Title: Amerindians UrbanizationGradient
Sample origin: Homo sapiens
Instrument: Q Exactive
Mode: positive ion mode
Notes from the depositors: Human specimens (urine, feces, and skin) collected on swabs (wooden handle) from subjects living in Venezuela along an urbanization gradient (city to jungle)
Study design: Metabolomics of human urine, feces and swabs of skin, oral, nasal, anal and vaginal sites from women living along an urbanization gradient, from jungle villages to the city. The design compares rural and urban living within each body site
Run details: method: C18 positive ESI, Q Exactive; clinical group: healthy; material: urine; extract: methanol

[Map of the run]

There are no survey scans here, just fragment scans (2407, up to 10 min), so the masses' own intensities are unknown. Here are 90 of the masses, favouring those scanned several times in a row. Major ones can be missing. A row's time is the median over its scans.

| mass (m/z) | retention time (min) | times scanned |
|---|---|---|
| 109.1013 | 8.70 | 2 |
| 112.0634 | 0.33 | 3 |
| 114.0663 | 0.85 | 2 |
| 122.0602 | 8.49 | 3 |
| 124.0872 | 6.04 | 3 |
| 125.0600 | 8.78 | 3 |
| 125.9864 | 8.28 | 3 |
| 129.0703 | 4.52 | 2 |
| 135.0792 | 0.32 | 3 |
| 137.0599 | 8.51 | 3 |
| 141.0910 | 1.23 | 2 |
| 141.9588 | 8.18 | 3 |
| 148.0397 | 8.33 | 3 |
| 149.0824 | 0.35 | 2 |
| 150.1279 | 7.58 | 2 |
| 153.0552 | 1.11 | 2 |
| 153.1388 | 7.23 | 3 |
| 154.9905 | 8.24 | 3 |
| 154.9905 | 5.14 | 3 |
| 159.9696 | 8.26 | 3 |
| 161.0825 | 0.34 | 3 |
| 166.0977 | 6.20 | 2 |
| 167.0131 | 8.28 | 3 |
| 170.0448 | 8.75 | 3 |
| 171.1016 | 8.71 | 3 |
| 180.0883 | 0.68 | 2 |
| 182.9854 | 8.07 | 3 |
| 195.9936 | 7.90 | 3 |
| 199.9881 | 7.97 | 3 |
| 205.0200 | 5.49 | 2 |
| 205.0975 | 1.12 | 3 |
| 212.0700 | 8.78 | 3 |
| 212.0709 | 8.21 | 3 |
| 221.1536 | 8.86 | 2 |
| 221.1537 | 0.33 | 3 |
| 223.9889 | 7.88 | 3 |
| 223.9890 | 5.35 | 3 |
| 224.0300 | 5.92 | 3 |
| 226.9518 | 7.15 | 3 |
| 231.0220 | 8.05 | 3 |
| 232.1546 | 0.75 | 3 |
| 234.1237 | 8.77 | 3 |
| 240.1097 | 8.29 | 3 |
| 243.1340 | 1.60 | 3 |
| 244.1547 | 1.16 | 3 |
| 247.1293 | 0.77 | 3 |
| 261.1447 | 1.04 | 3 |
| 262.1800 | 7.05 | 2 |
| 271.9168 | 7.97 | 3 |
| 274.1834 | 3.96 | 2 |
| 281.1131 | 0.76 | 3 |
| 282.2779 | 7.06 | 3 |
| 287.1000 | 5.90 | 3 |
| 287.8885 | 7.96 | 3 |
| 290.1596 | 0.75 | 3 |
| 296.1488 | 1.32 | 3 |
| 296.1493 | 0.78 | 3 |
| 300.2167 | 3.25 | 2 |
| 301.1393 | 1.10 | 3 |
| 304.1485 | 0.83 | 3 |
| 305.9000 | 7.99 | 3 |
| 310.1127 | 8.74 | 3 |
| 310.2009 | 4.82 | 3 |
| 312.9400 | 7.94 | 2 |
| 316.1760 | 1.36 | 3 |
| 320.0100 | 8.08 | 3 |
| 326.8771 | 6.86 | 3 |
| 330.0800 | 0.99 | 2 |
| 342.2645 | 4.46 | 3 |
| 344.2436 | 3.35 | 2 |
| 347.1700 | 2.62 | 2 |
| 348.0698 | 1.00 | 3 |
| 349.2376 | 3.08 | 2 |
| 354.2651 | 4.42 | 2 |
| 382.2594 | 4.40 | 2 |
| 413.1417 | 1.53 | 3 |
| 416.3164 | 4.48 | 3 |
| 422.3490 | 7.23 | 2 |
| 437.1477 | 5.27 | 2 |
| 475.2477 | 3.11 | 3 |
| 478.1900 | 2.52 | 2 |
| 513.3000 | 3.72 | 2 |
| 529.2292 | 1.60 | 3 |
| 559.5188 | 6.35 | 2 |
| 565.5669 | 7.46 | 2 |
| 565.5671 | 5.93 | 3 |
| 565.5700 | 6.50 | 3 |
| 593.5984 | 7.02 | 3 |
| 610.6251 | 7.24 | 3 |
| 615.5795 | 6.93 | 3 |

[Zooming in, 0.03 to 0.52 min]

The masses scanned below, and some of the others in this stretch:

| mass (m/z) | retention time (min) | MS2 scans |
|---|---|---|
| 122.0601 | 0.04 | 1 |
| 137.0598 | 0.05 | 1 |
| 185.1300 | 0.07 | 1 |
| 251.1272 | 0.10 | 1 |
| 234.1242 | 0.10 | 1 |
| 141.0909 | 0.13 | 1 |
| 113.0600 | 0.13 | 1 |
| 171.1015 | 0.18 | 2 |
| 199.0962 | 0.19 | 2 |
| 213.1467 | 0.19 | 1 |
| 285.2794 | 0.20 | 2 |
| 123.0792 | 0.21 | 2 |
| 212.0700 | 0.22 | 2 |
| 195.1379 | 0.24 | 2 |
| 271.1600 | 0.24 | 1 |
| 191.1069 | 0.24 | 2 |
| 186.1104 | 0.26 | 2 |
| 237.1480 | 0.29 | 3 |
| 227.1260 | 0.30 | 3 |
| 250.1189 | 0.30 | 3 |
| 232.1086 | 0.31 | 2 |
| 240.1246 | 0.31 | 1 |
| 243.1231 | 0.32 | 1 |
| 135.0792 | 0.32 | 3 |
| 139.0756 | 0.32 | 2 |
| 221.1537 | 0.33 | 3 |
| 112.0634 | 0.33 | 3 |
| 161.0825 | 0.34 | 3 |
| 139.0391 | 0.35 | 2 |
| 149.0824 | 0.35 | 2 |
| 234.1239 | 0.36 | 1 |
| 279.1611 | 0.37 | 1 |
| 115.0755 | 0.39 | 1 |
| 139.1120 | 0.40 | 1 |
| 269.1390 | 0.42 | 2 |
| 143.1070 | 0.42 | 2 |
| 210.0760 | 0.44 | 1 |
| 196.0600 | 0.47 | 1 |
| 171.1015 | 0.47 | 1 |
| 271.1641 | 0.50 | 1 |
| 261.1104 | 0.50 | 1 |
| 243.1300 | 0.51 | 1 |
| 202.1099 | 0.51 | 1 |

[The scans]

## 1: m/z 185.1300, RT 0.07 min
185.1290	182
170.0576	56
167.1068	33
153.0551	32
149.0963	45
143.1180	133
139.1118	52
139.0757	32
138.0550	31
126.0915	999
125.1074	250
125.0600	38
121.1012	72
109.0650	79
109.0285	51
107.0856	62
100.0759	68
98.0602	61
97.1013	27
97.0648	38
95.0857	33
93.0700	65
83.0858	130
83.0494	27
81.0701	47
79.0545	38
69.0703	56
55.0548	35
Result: C9H17N2O2+; most likely C9H16N2O2 as [M+H]+. No structure assigned.
Candidates for C9H16N2O2 [M+H]+, with the chance of each:
- N-[3-(2-oxopyrrolidin-1-yl)propyl]acetamide, CC(=O)NCCCN1CCCC1=O (36%)
- none of these (64%)
Peak formulas, by exact mass:
- 185.1290 C9H17N2O2+ precursor
- 143.1180 C7H15N2O+
- 126.0915 C7H12NO+
- 125.1074 C7H13N2+
- 109.0650 C7H9O+
- 107.0856 C8H11+
- 100.0759 C5H10NO+
- 98.0602 C5H8NO+
- 93.0700 C7H9+
- 83.0858 C6H11+
- 81.0701 C6H9+
- 69.0703 C5H9+

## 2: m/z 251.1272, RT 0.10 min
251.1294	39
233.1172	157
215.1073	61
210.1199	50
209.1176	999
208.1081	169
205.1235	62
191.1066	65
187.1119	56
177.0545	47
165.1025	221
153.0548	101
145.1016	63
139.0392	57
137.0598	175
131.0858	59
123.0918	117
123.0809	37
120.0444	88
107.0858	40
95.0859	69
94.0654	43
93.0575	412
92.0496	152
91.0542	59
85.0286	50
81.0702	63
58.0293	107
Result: Reads as magnesium adduct ion (MgC14H17N3+).

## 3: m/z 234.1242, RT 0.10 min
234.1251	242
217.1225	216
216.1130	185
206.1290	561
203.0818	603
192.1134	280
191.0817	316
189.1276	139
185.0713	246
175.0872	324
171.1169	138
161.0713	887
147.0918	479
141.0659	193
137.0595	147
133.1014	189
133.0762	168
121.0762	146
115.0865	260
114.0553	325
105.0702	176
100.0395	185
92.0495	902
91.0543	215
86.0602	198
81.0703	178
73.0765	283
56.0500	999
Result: Ion formula probably C12H16N3O2+.
Peak formulas, by exact mass:
- 234.1251 C12H16N3O2+ precursor
- 217.1225 C12H15N3O+•
- 216.1130 C12H14N3O+
- 206.1290 C11H16N3O+
- 203.0818 C11H11N2O2+
- 192.1134 C10H14N3O+
- 191.0817 C10H11N2O2+
- 185.0713 C11H9N2O+
- 175.0872 C10H11N2O+
- 161.0713 C9H9N2O+
- 147.0918 C9H11N2+
- 141.0659 C6H9N2O2+
- 137.0595 C8H9O2+
- 133.1014 C10H13+
- 133.0762 C8H9N2+
- 121.0762 C7H9N2+
- 115.0865 C5H11N2O+
- 114.0553 C5H8NO2+
- 105.0702 C8H9+
- 100.0395 C4H6NO2+
- 92.0495 C6H6N+
- 91.0543 C7H7+
- 86.0602 C4H8NO+
- 81.0703 C6H9+
- 73.0765 C3H9N2+
- 56.0500 C3H6N+

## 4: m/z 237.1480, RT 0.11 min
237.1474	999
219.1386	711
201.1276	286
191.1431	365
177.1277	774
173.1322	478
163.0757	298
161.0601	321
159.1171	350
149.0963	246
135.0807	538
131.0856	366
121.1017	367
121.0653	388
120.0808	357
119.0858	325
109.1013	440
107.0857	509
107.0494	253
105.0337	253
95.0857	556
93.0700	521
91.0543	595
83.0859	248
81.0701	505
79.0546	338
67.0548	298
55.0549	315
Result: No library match. Formula: undetermined. Neutral losses: H2O to 219.1386, CH2O2 to 191.1431, C2H4O2 to 177.1277, CH2O2 + H2O to 173.1322. By mass alone: 173.1322 C13H17+, 159.1171 C12H15+, 135.0807 C9H11O+, 131.0856 C10H11+, 121.1017 C9H13+, 121.0653 C8H9O+, 119.0858 C9H11+, 109.1013 C8H13+, 107.0857 C8H11+, 107.0494 C7H7O+, 95.0857 C7H11+, 93.0700 C7H9+, 91.0543 C7H7+, 83.0859 C6H11+, 81.0701 C6H9+, 79.0546 C6H7+, 67.0548 C5H7+, 55.0549 C4H7+. Possible markers: 91.0543 (benzyl or tropylium).

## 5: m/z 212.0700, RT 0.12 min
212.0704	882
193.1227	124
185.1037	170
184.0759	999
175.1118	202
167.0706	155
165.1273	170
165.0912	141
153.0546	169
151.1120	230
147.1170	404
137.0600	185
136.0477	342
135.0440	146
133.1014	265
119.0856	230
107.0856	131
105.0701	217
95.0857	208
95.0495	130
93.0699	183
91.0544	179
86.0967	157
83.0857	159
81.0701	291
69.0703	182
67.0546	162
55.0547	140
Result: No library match. Formula: undetermined. Neutral losses: CO to 184.0759. By mass alone: 133.1014 C10H13+, 119.0856 C9H11+, 105.0701 C8H9+, 95.0495 C6H7O+, 93.0699 C7H9+, 91.0544 C7H7+, 86.0967 C5H12N+, 81.0701 C6H9+, 69.0703 C5H9+, 67.0546 C5H7+, 55.0547 C4H7+. Possible markers: 91.0544 (benzyl or tropylium).

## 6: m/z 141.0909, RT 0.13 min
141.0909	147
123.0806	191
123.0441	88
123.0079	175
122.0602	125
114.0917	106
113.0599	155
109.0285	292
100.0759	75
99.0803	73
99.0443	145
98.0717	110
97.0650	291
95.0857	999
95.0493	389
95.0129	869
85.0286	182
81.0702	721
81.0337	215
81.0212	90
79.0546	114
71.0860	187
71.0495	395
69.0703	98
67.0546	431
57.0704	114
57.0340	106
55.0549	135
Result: C8H13O2+; most likely C8H12O2 as [M+H]+. No structure assigned.
Peak formulas, by exact mass:
- 141.0909 C8H13O2+ precursor
- 123.0806 C8H11O+
- 113.0599 C6H9O2+
- 99.0803 C6H11O+
- 99.0443 C5H7O2+
- 97.0650 C6H9O+
- 95.0857 C7H11+
- 95.0493 C6H7O+
- 85.0286 C4H5O2+
- 81.0702 C6H9+
- 81.0337 C5H5O+
- 79.0546 C6H7+
- 71.0860 C5H11+
- 71.0495 C4H7O+
- 69.0703 C5H9+
- 67.0546 C5H7+
- 57.0704 C4H9+
- 57.0340 C3H5O+
- 55.0549 C4H7+

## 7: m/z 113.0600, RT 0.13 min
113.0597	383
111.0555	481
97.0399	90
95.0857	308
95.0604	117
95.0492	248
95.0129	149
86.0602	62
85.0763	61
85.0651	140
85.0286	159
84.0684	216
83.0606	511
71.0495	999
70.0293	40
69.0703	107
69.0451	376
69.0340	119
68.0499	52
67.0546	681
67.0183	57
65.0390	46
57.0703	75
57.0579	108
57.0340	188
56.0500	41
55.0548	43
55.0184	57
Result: C6H9O2+; most likely C6H8O2 as [M+H]+. No structure assigned.
Peak formulas, by exact mass:
- 113.0597 C6H9O2+ precursor
- 95.0492 C6H7O+
- 85.0651 C5H9O+
- 85.0286 C4H5O2+
- 71.0495 C4H7O+
- 69.0703 C5H9+
- 69.0340 C4H5O+
- 67.0546 C5H7+
- 67.0183 C4H3O+
- 65.0390 C5H5+
- 57.0703 C4H9+
- 57.0340 C3H5O+
- 55.0548 C4H7+
- 55.0184 C3H3O+

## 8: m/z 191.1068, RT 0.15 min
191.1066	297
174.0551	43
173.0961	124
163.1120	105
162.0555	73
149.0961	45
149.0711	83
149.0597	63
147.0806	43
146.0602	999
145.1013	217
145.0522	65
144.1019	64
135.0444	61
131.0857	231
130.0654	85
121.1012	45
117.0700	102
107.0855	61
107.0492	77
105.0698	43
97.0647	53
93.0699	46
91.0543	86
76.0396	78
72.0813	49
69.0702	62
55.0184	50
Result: Ion formula C12H15O2+; adduct and structure open.

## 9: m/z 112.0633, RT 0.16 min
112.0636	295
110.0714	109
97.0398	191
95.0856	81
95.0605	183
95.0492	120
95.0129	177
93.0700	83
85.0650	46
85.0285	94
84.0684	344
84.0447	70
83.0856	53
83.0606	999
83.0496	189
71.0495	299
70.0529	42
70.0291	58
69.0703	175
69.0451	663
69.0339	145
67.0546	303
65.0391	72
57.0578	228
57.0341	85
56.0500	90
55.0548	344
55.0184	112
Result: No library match. Formula: undetermined. Neutral losses: CO to 84.0684. By mass alone: 97.0398 C4H5N2O+, 95.0605 C5H7N2+, 84.0447 C4H6NO+, 83.0606 C4H7N2+, 83.0496 C5H7O+, 71.0495 C4H7O+, 70.0291 C3H4NO+, 69.0451 C3H5N2+, 69.0339 C4H5O+, 67.0546 C5H7+, 65.0391 C5H5+, 57.0341 C3H5O+, 56.0500 C3H6N+, 55.0548 C4H7+, 55.0184 C3H3O+.

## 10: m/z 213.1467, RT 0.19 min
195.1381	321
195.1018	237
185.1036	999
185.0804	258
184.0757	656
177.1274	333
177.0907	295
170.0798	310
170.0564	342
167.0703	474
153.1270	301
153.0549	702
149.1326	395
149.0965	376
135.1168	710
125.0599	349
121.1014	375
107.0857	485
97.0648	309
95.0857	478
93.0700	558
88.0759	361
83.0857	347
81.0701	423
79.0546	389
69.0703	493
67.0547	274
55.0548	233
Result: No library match. Formula: undetermined. By mass alone: 149.1326 C11H17+, 135.1168 C10H15+, 93.0700 C7H9+.

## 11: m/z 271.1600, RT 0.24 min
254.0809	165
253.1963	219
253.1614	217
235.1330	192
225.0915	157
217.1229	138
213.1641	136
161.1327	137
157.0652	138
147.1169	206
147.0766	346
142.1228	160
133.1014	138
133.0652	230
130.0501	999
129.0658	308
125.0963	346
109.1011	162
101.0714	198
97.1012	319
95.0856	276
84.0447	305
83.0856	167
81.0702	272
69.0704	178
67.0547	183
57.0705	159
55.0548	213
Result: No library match. Formula: undetermined. By mass alone: 101.0714 C4H9N2O+, 84.0447 C4H6NO+, 69.0704 C5H9+, 67.0547 C5H7+, 57.0705 C4H9+, 55.0548 C4H7+. Possible markers: 84.0447 (glutamate or glutamine fragment).

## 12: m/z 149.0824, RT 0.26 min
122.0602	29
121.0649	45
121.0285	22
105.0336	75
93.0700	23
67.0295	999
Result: Ion formula probably C7H9N4+. Another ion of the same compound would help confirm this.
Peak formulas, by exact mass:
- 67.0295 C3H3N2+

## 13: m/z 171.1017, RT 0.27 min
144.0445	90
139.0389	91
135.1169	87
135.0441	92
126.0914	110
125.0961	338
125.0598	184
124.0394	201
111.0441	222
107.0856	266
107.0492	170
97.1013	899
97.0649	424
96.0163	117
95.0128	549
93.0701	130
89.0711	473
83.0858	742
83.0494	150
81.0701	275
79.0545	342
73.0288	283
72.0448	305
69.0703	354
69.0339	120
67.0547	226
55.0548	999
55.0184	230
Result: Ion formula C9H15O3+; adduct and structure open.
Candidates, with the chance of each:
- Azelaic acid, O=C(O)CCCCCCCC(=O)O as [M+H-H2O]+ (23%)
- 3-pentan-3-yloxolane-2,5-dione, CCC(CC)C1CC(=O)OC1=O as [M+H]+ (4%)
- none of these (73%)
Peak formulas, by exact mass:
- 125.0961 C8H13O+
- 125.0598 C7H9O2+
- 111.0441 C6H7O2+
- 107.0856 C8H11+
- 107.0492 C7H7O+
- 97.1013 C7H13+
- 97.0649 C6H9O+
- 93.0701 C7H9+
- 83.0858 C6H11+
- 83.0494 C5H7O+
- 81.0701 C6H9+
- 79.0545 C6H7+
- 73.0288 C3H5O2+
- 69.0703 C5H9+
- 69.0339 C4H5O+
- 67.0547 C5H7+
- 55.0548 C4H7+
- 55.0184 C3H3O+

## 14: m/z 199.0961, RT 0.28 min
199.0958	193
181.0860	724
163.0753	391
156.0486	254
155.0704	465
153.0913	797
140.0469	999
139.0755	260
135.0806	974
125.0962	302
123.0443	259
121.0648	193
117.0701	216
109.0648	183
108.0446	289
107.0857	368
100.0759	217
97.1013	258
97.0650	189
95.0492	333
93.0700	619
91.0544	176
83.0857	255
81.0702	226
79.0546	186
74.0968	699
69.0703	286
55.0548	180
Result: C10H15O4+; most likely C10H14O4 as [M+H]+. No structure assigned.
Peak formulas, by exact mass:
- 199.0958 C10H15O4+ precursor
- 181.0860 C10H13O3+
- 163.0753 C10H11O2+
- 155.0704 C8H11O3+
- 153.0913 C9H13O2+
- 140.0469 C7H8O3+•
- 139.0755 C8H11O2+
- 135.0806 C9H11O+
- 125.0962 C8H13O+
- 123.0443 C7H7O2+
- 121.0648 C8H9O+
- 117.0701 C9H9+
- 109.0648 C7H9O+
- 107.0857 C8H11+
- 97.1013 C7H13+
- 97.0650 C6H9O+
- 95.0492 C6H7O+
- 93.0700 C7H9+
- 91.0544 C7H7+
- 83.0857 C6H11+
- 81.0702 C6H9+
- 79.0546 C6H7+
- 69.0703 C5H9+
- 55.0548 C4H7+

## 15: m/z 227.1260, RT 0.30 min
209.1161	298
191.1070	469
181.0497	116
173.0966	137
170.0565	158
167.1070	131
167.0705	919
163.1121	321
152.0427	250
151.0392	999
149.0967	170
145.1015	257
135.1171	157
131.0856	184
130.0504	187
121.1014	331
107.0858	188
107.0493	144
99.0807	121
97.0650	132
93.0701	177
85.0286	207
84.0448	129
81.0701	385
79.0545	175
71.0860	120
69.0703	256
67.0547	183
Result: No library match. Formula: undetermined. Neutral losses: H2O to 209.1161. By mass alone: 121.1014 C9H13+, 107.0493 C7H7O+, 99.0807 C6H11O+, 97.0650 C6H9O+, 85.0286 C4H5O2+, 71.0860 C5H11+, 69.0703 C5H9+.

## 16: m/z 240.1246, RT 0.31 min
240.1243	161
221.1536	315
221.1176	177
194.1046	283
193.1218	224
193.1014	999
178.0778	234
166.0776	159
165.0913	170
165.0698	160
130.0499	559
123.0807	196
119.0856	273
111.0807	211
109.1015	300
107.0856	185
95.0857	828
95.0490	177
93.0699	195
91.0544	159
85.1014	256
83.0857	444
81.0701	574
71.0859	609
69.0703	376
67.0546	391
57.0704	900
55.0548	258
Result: Ion formula probably C12H18NO4+. The call may need more than this one scan.
Candidates for C12H19NO5 [M+H-H2O]+, with the chance of each:
- 2-[[(E)-hept-2-enoyl]amino]pentanedioic acid, CCCCC=CC(=O)NC(CCC(=O)O)C(=O)O (20%)
- none of these (80%)
Peak formulas, by exact mass:
- 240.1243 C12H18NO4+ precursor
- 165.0913 C10H13O2+
- 130.0499 C5H8NO3+
- 123.0807 C8H11O+
- 119.0856 C9H11+
- 111.0807 C7H11O+
- 109.1015 C8H13+
- 107.0856 C8H11+
- 95.0857 C7H11+
- 95.0490 C6H7O+
- 93.0699 C7H9+
- 91.0544 C7H7+
- 85.1014 C6H13+
- 83.0857 C6H11+
- 81.0701 C6H9+
- 71.0859 C5H11+
- 69.0703 C5H9+
- 67.0546 C5H7+
- 57.0704 C4H9+
- 55.0548 C4H7+

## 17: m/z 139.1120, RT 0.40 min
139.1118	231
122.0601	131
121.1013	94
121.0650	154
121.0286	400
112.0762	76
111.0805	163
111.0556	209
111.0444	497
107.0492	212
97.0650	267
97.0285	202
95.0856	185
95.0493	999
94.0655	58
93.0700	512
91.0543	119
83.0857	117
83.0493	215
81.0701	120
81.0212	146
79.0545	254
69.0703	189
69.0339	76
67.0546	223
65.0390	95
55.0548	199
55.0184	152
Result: Ion formula C9H15O+; adduct and structure open.
Peak formulas, by exact mass:
- 139.1118 C9H15O+ precursor
- 121.1013 C9H13+
- 111.0805 C7H11O+
- 97.0650 C6H9O+
- 95.0856 C7H11+
- 95.0493 C6H7O+
- 93.0700 C7H9+
- 91.0543 C7H7+
- 83.0857 C6H11+
- 83.0493 C5H7O+
- 81.0701 C6H9+
- 79.0545 C6H7+
- 69.0703 C5H9+
- 69.0339 C4H5O+
- 67.0546 C5H7+
- 65.0390 C5H5+
- 55.0548 C4H7+
- 55.0184 C3H3O+

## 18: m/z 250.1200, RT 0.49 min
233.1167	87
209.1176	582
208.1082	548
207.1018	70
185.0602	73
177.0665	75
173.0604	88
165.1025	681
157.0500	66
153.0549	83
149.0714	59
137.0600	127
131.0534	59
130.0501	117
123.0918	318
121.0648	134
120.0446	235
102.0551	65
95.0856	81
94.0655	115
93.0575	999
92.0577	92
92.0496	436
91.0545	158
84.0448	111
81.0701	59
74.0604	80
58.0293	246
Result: C12H16N3O3+; most likely C12H15N3O3 as [M+H]+. No structure assigned.
Candidates for C12H15N3O3 [M+H]+, with the chance of each:
- 2-(N-[acetyl(methyl)amino]anilino)-N-methyl-2-oxoacetamide, CNC(=O)C(=O)N(c1ccccc1)N(C)C(C)=O (10%)
- none of these (90%)
Peak formulas, by exact mass:
- 208.1082 C10H14N3O2+
- 177.0665 C9H9N2O2+
- 173.0604 C11H9O2+
- 165.1025 C9H13N2O+
- 153.0549 C8H9O3+
- 149.0714 C8H9N2O+
- 137.0600 C8H9O2+
- 130.0501 C5H8NO3+
- 123.0918 C7H11N2+
- 121.0648 C8H9O+
- 120.0446 C7H6NO+
- 102.0551 C4H8NO2+
- 95.0856 C7H11+
- 94.0655 C6H8N+
- 93.0575 C6H7N+•
- 92.0496 C6H6N+
- 91.0545 C7H7+
- 84.0448 C4H6NO+
- 81.0701 C6H9+
- 74.0604 C3H8NO+
- 58.0293 C2H4NO+

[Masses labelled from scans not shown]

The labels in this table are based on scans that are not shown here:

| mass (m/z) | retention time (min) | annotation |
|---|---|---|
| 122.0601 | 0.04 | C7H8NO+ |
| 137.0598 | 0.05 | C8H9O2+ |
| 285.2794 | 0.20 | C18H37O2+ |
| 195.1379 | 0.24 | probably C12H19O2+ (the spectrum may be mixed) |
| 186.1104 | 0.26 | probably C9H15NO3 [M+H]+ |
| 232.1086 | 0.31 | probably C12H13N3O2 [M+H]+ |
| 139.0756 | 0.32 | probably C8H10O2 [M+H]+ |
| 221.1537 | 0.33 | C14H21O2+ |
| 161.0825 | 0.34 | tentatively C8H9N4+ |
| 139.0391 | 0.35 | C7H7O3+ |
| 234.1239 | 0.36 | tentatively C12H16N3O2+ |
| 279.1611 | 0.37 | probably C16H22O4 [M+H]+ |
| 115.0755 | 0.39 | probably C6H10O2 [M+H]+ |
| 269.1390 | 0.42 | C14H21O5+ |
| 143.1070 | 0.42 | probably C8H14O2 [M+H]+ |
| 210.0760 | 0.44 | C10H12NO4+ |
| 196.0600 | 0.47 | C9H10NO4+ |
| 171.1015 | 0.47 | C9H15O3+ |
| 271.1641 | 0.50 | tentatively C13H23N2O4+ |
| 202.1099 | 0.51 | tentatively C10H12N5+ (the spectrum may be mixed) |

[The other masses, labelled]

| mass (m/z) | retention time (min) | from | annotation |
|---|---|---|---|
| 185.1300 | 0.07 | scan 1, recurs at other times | probably C9H16N2O2 [M+H]+ (perhaps background, or a peak's tail) |
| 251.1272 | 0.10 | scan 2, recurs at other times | probably a magnesium adduct ion (perhaps background, or a peak's tail) |
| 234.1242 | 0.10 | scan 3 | tentatively C12H16N3O2+ |
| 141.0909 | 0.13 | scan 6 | probably C8H12O2 [M+H]+ |
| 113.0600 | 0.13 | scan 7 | probably C6H8O2 [M+H]+ |
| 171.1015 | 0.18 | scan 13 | C9H15O3+ |
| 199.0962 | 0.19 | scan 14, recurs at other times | probably C10H14O4 [M+H]+ (perhaps background, or a peak's tail) |
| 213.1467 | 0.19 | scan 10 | unknown |
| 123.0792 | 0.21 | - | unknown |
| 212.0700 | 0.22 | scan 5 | unknown |
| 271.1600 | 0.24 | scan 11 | unknown |
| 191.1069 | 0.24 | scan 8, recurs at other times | probably C12H15O2+ (perhaps background, or a peak's tail) |
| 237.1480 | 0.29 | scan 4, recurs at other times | unknown (perhaps background, or a peak's tail) |
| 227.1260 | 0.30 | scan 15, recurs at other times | unknown (perhaps background, or a peak's tail) |
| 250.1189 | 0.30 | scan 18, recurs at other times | probably C12H15N3O3 [M+H]+ (perhaps background, or a peak's tail) |
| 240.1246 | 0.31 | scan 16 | tentatively C12H18NO4+ |
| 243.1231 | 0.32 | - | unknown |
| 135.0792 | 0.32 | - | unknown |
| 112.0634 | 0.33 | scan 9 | unknown |
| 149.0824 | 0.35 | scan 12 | tentatively C7H9N4+ |
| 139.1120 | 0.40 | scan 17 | C9H15O+ |
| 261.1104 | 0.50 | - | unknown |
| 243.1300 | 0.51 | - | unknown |